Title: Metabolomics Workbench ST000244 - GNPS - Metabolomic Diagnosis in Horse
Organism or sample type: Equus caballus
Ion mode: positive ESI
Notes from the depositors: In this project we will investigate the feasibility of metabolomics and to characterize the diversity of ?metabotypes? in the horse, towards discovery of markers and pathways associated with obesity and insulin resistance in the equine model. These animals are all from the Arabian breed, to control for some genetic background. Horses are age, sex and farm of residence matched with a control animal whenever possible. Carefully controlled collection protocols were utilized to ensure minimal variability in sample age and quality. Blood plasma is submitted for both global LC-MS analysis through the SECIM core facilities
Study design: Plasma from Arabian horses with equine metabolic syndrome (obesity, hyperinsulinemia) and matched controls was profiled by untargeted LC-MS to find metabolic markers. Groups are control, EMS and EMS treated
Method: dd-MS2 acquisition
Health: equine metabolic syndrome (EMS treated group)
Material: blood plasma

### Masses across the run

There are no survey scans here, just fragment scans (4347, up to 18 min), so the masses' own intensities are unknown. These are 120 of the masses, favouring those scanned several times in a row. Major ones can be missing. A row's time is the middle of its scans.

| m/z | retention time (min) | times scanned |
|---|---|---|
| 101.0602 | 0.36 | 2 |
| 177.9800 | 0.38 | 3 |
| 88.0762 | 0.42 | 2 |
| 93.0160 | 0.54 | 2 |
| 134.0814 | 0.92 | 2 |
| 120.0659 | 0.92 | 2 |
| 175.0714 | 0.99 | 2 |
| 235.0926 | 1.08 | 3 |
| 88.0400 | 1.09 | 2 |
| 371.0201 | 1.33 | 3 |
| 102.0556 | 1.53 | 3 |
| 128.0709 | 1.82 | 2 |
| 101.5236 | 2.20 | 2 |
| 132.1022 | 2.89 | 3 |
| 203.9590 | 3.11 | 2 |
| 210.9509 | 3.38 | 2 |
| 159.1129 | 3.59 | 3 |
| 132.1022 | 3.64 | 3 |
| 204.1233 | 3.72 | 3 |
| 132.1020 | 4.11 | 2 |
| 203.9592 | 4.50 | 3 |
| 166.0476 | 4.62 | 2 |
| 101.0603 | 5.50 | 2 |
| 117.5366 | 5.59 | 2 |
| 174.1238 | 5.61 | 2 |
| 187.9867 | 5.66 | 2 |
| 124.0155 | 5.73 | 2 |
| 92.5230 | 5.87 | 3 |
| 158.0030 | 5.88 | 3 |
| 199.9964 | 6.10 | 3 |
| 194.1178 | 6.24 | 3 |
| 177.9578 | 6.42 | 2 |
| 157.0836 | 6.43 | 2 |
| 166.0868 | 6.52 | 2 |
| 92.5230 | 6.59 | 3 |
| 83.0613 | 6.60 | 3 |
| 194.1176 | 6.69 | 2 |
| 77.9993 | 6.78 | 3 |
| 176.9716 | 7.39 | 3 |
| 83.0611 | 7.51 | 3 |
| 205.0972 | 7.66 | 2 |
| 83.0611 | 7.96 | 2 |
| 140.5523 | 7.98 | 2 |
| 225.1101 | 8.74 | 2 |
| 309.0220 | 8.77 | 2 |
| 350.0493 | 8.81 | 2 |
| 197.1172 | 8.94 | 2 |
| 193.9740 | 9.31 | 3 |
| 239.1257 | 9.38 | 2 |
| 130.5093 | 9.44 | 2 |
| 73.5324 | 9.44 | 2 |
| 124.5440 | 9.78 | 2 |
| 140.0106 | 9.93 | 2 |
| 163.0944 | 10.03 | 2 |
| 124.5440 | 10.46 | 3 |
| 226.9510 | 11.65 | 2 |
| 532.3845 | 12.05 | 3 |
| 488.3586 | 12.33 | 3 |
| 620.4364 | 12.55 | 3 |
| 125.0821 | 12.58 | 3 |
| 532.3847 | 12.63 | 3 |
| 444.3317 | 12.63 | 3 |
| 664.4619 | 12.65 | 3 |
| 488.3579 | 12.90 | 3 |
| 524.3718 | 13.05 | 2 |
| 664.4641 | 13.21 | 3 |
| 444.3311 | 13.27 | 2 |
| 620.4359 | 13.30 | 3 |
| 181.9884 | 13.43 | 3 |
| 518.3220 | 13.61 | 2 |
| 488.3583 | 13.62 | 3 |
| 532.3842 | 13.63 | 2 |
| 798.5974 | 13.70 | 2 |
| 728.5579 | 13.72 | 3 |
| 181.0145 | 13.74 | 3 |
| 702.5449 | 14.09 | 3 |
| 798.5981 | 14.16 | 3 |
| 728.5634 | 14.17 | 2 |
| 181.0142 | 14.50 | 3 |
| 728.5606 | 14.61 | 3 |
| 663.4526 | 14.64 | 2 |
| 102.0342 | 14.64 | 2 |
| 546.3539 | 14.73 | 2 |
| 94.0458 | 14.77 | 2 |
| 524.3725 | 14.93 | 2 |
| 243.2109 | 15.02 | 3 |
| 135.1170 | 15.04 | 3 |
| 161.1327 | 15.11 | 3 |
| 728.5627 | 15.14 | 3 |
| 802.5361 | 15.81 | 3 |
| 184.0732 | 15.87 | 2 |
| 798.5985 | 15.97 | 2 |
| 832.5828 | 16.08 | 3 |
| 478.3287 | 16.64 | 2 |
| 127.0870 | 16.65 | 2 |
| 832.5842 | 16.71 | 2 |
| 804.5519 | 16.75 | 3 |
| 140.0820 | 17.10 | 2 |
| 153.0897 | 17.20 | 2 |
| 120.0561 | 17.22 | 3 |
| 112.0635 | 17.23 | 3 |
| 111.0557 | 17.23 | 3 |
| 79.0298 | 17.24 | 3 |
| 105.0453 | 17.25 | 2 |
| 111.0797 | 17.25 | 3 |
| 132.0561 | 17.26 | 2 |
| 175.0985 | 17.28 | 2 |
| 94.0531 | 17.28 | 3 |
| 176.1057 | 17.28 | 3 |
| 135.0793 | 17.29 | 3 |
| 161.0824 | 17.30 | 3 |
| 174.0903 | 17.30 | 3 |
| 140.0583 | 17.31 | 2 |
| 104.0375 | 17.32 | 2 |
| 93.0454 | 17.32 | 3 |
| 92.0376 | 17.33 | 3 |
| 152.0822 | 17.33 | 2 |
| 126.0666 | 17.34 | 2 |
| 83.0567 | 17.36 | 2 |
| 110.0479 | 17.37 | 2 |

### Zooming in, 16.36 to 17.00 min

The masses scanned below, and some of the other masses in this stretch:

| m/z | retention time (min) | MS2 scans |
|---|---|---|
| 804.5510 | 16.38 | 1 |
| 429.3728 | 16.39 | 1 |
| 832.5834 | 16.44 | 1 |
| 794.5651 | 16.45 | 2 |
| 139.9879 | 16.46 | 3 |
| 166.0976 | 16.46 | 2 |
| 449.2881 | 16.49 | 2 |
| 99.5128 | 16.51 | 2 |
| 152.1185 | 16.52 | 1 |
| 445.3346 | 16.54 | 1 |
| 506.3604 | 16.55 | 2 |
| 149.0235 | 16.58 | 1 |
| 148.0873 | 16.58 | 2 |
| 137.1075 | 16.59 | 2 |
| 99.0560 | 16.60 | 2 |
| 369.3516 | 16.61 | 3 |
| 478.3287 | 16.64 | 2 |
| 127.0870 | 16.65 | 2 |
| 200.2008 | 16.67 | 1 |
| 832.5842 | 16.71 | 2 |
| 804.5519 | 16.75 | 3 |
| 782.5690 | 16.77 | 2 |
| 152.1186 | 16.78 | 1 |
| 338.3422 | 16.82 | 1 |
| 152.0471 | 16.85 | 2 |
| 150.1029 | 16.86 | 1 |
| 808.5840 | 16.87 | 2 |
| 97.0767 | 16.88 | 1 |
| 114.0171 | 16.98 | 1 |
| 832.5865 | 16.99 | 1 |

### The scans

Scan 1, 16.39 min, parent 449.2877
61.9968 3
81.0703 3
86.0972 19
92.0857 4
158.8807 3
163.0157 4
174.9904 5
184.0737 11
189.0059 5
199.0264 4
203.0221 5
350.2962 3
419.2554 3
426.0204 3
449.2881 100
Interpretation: Low-mass fragments fit 86.0972 C5H12N+, 81.0703 C6H9+.

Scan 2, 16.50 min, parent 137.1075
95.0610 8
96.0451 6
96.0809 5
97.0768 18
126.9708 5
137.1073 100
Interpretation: Likely formula C8H12N2 ([M+H]+, ion C8H13N2+). Estimated probability 0.92.
Peak assignments: 137.1073 C8H13N2+ precursor; 97.0768 C5H9N2+ (loss of C3H4); 96.0809 C6H10N+ (loss of C2H3N); 95.0610 C5H7N2+ (loss of C3H6)

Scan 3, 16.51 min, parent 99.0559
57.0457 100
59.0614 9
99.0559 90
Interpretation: Likely formula C4H6N2O ([M+H]+, ion C4H7N2O+). Estimated probability 0.97.
Peak assignments: 99.0559 C4H7N2O+ precursor; 57.0457 C2H5N2+ (loss of C2H2O)
Possible structures for C4H6N2O [M+H]+ (probability): 15% 3,5-dimethyl-1,2,4-oxadiazole, Cc1noc(C)n1; 85% other

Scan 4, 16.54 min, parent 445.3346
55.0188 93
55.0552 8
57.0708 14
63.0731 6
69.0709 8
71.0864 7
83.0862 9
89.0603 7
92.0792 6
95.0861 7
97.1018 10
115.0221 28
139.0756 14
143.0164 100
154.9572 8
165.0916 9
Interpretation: [M+H]+ of C25H48O4S; a weak lead is methyl 3-(3-octadecoxy-3-oxopropyl)sulfanylpropanoate, CCCCCCCCCCCCCCCCCCOC(=O)CCSCCC(=O)OC or something close to it. Estimated probability 0.63. Class: Carboxylic acids and derivatives.
Peak assignments: 165.0916 C10H13O2+; 143.0164 C6H7O2S+; 139.0756 C8H11O2+; 115.0221 C5H7OS+; 97.1018 C7H13+; 95.0861 C7H11+; 83.0862 C6H11+; 71.0864 C5H11+; 69.0709 C5H9+; 57.0708 C4H9+; 55.0552 C4H7+; 55.0188 C3H3O+

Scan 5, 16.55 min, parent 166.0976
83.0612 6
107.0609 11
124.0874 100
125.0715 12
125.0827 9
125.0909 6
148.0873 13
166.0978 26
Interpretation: Likely formula C8H11N3O ([M+H]+, ion C8H12N3O+). Estimated probability 0.88.
Peak assignments: 166.0978 C8H12N3O+ precursor; 148.0873 C8H10N3+ (loss of H2O); 125.0715 C6H9N2O+ (loss of C2H3N); 124.0874 C6H10N3+ (loss of C2H2O); 107.0609 C6H7N2+ (loss of C2H5NO); 83.0612 C4H7N2+ (loss of C4H5NO)
Possible structures for C8H11N3O [M+H]+ (probability): 9% N-(2,5-dimethylpyrimidin-4-yl)acetamide, CC(=O)Nc1nc(C)ncc1C (in silico); 4% CC(=O)Nc1cnc(C)nc1C (in silico); 4% CC(=O)Nc1nc(C)cnc1C (in silico); 83% other

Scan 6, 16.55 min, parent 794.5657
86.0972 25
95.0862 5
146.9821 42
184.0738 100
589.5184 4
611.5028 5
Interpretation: Tentative composition C45H81NO8P+.
Peak assignments: 589.5184 C38H69O4+; 184.0738 C5H15NO4P+; 95.0862 C7H11+; 86.0972 C5H12N+

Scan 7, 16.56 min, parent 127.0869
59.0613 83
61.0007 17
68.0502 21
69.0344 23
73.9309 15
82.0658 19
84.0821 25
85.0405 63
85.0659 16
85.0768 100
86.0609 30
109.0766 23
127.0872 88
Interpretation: Composition C6H11N2O+; not identified further. Estimated probability 1.00.
Peak assignments: 127.0872 C6H11N2O+ precursor; 109.0766 C6H9N2+ (loss of H2O); 86.0609 C4H8NO+ (loss of C2H3N); 85.0768 C4H9N2+ (loss of C2H2O); 85.0659 C5H9O+ (loss of CH2N2); 85.0405 C3H5N2O+ (loss of C3H6); 84.0821 C5H10N+ (loss of HNCO); 82.0658 C5H8N+ (loss of CH3NO); 69.0344 C4H5O+ (loss of C2H6N2); 68.0502 C4H6N+ (loss of C2H5NO); 59.0613 C2H7N2+ (loss of C4H4O)

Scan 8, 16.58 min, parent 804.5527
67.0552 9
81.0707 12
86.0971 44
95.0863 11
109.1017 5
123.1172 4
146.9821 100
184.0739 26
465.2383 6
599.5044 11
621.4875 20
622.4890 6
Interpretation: Tentative composition C44H80NNaO8P+. Estimated probability 0.62. Class: Glycerophospholipids.
Peak assignments: 146.9821 C2H5NaO4P+; 123.1172 C9H15+; 109.1017 C8H13+; 95.0863 C7H11+; 86.0971 C5H12N+; 81.0707 C6H9+; 67.0552 C5H7+

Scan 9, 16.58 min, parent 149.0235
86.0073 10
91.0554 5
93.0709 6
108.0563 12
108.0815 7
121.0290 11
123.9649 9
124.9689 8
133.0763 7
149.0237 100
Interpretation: Tentative composition C8H5O3+.

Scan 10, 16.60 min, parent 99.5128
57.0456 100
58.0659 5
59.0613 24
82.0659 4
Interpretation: No confident match or formula.

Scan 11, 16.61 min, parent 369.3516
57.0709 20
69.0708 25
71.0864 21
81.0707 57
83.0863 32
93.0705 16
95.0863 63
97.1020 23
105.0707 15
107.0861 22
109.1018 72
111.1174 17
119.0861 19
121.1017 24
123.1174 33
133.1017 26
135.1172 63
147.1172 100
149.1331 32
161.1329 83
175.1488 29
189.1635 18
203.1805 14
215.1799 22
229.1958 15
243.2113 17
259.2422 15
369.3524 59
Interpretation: Composition C27H45+; not identified further. Estimated probability 1.00. Class: Steroids and steroid derivatives.
Peak assignments: 369.3524 C27H45+ precursor; 259.2422 C19H31+; 243.2113 C18H27+; 229.1958 C17H25+; 215.1799 C16H23+; 203.1805 C15H23+; 189.1635 C14H21+; 175.1488 C13H19+; 161.1329 C12H17+; 149.1331 C11H17+; 147.1172 C11H15+; 135.1172 C10H15+; 133.1017 C10H13+; 123.1174 C9H15+; 121.1017 C9H13+; 119.0861 C9H11+; 111.1174 C8H15+; 109.1018 C8H13+; 107.0861 C8H11+; 105.0707 C8H9+; 97.1020 C7H13+; 95.0863 C7H11+; 93.0705 C7H9+; 83.0863 C6H11+; 81.0707 C6H9+; 71.0864 C5H11+; 69.0708 C5H9+; 57.0709 C4H9+

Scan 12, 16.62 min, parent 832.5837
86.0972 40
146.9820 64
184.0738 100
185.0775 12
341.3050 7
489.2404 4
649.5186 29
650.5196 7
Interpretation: Tentative composition C46H84NNaO8P+. Estimated probability 0.80. Class: Glycerophospholipids. A better scan would help confirm this.
Peak assignments: 489.2404 C25H39NaO6P+; 341.3050 C21H41O3+; 146.9820 C2H5NaO4P+; 86.0972 C5H12N+

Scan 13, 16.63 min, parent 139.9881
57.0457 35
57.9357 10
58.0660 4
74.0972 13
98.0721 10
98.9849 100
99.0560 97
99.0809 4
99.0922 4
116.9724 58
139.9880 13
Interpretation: Not annotated.

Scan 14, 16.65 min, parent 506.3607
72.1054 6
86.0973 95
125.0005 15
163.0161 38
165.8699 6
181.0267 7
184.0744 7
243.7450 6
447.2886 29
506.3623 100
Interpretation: Composition C26H53NO6P+; not identified further. Estimated probability 1.00. Class: Glycerophospholipids.
Peak assignments: 506.3623 C26H53NO6P+ precursor; 447.2886 C23H44O6P+ (loss of C3H9N); 184.0744 C5H15NO4P+; 181.0267 C5H10O5P+; 163.0161 C5H8O4P+; 125.0005 C2H6O4P+; 86.0973 C5H12N+

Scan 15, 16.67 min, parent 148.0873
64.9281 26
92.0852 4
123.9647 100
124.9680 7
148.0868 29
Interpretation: Composition C8H10N3+; not identified further. This ion alone may not settle the call. Much of the strong signal is not assigned to this ion.

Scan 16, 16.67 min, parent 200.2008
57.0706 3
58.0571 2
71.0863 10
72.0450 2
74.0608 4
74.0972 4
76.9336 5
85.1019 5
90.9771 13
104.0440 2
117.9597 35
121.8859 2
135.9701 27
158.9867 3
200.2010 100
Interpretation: Likely formula C12H25NO ([M+H]+, ion C12H26NO+).

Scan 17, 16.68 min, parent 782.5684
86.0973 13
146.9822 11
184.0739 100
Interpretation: Composition C42H82NNaO8P+; not identified further. Estimated probability 0.95. Class: Glycerophospholipids.
Peak assignments: 146.9822 C2H5NaO4P+; 86.0973 C5H12N+

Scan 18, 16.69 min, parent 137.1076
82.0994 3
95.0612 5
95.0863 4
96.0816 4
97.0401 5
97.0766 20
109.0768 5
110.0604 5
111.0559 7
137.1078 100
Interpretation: Composition C8H13N2+; not identified further. Estimated probability 0.93.
Peak assignments: 137.1078 C8H13N2+ precursor; 109.0768 C6H9N2+ (loss of C2H4); 97.0766 C5H9N2+ (loss of C3H4); 96.0816 C6H10N+ (loss of C2H3N); 95.0863 C7H11+ (loss of CH2N2); 95.0612 C5H7N2+ (loss of C3H6)

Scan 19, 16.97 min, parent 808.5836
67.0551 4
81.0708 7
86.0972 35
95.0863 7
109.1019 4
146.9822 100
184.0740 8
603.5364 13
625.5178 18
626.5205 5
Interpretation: Likely formula C44H84NO8P ([M+Na]+, ion C44H84NNaO8P+). Estimated probability 0.82. Class: Glycerophospholipids.
Peak assignments: 146.9822 C2H5NaO4P+; 109.1019 C8H13+; 95.0863 C7H11+; 86.0972 C5H12N+; 81.0708 C6H9+; 67.0551 C5H7+

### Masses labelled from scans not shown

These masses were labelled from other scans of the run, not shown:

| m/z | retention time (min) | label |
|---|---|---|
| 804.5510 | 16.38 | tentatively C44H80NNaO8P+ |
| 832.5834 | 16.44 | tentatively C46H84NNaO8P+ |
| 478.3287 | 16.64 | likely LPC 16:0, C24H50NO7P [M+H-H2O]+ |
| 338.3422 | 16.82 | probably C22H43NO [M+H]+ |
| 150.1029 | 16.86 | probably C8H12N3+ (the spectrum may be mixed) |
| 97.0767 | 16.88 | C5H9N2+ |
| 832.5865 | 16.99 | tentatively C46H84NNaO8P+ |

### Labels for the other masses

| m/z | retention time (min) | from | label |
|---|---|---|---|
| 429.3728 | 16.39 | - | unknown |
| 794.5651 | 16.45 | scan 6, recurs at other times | tentatively C45H81NO8P+ (perhaps background, or a peak's tail) |
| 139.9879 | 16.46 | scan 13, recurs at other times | unknown (perhaps background, or a peak's tail) |
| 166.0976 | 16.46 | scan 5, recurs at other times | probably C8H11N3O [M+H]+ (perhaps background, or a peak's tail) |
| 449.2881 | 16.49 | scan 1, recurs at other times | unknown (perhaps background, or a peak's tail) |
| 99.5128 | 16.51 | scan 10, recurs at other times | unknown (perhaps background, or a peak's tail) |
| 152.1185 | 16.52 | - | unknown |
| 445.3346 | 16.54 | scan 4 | tentatively methyl 3-(3-octadecoxy-3-oxopropyl)sulfanylpropanoate or an isomer, C25H48O4S [M+H]+, usually a lab contaminant |
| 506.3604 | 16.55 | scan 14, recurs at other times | C26H53NO6P+ (perhaps background, or a peak's tail) |
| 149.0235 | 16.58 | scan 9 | tentatively C8H5O3+ |
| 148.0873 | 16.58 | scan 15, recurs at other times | probably C8H10N3+ (the spectrum may be mixed) (perhaps background, or a peak's tail) |
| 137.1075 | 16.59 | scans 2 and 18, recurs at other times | probably C8H12N2 [M+H]+ (perhaps background, or a peak's tail) |
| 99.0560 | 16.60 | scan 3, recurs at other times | probably C4H6N2O [M+H]+ (perhaps background, or a peak's tail) |
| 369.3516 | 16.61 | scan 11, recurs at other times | C27H45+ (perhaps background, or a peak's tail) |
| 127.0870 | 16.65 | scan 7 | C6H11N2O+ |
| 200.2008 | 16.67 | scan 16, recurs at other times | probably C12H25NO [M+H]+ (perhaps background, or a peak's tail) |
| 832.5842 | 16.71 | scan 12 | tentatively C46H84NNaO8P+ |
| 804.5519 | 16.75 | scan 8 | tentatively C44H80NNaO8P+ |
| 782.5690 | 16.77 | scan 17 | C42H82NNaO8P+ |
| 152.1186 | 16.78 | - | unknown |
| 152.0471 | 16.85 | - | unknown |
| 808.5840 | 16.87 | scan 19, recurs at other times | probably C44H84NO8P [M+Na]+ (perhaps background, or a peak's tail) |
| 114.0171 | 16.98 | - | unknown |